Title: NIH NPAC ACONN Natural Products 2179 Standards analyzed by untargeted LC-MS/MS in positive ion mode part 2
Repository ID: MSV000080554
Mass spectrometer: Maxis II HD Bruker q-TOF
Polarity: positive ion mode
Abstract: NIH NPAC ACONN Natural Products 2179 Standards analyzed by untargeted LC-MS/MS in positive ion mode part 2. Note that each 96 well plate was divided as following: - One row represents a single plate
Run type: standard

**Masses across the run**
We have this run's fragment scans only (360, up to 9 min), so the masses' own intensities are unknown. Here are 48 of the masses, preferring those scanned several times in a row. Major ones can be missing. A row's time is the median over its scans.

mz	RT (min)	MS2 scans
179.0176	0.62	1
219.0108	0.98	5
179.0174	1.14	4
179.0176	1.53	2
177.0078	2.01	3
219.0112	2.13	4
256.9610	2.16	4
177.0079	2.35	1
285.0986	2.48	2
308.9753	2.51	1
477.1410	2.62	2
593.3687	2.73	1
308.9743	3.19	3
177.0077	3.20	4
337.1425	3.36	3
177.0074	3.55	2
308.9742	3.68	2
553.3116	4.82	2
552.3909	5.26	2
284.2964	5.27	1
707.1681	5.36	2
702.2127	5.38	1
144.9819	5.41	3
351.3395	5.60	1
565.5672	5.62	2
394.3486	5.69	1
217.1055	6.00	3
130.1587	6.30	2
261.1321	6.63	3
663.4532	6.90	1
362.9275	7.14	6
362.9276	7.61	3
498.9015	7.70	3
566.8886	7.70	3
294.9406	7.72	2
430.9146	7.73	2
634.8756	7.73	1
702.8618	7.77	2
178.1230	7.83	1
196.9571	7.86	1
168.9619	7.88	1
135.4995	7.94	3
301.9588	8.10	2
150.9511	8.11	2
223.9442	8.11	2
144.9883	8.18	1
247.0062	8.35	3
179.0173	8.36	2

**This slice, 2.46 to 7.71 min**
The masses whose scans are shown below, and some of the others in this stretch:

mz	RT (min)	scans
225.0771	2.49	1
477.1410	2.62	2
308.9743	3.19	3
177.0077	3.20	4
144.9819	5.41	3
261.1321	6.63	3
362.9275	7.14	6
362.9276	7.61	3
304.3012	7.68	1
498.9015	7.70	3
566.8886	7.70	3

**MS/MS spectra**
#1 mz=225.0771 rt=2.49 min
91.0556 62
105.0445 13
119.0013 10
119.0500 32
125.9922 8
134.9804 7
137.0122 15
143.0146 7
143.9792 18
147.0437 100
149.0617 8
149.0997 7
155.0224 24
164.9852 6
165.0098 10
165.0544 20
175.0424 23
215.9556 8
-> Ion formula C11H13O5+; adduct and structure open. (p = 0.98).
Possible structures for C11H12O5 [M+H]+ (probability): Sinapic acid, COc1cc(C=CC(=O)O)cc(OC)c1O 0.10 | Garjasmin, COC(=O)C1=COC2OCC3(O)C=CC1C23 0.07 | something else 0.83

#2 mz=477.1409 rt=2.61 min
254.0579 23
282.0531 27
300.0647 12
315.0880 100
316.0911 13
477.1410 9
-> [M+H]+ of C23H24O11: linaroside, COc1ccc(-c2cc(=O)c3c(O)c(OC)c(OC4OC(CO)C(O)C(O)C4O)cc3o2)cc1, or an isomer much like it. (p = 0.99)

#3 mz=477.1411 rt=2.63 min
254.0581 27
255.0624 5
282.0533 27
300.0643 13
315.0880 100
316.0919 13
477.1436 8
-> [M+H]+ of C23H24O11: linaroside, COc1ccc(-c2cc(=O)c3c(O)c(OC)c(OC4OC(CO)C(O)C(O)C4O)cc3o2)cc1, or an isomer much like it. (p = 0.99) Likely class: Flavonoids.

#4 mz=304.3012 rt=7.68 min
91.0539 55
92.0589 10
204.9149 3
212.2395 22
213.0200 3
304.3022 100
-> [M]+ of C21H38N: Benzododecinium, CCCCCCCCCCCC[N+](C)(C)Cc1ccccc1, or an isomer much like it. (p = 0.95).
Possible structures for C21H38N [M]+ (probability): Benzododecinium, CCCCCCCCCCCC[N+](C)(C)Cc1ccccc1 0.48 | something else 0.52

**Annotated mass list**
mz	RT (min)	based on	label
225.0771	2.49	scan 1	C11H13O5+
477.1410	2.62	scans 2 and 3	linaroside or an isomer, C23H24O11 [M+H]+
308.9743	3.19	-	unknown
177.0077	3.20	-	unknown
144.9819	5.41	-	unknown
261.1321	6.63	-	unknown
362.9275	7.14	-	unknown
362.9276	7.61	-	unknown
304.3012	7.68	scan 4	Benzododecinium or an isomer, C21H38N [M]+, usually a lab contaminant
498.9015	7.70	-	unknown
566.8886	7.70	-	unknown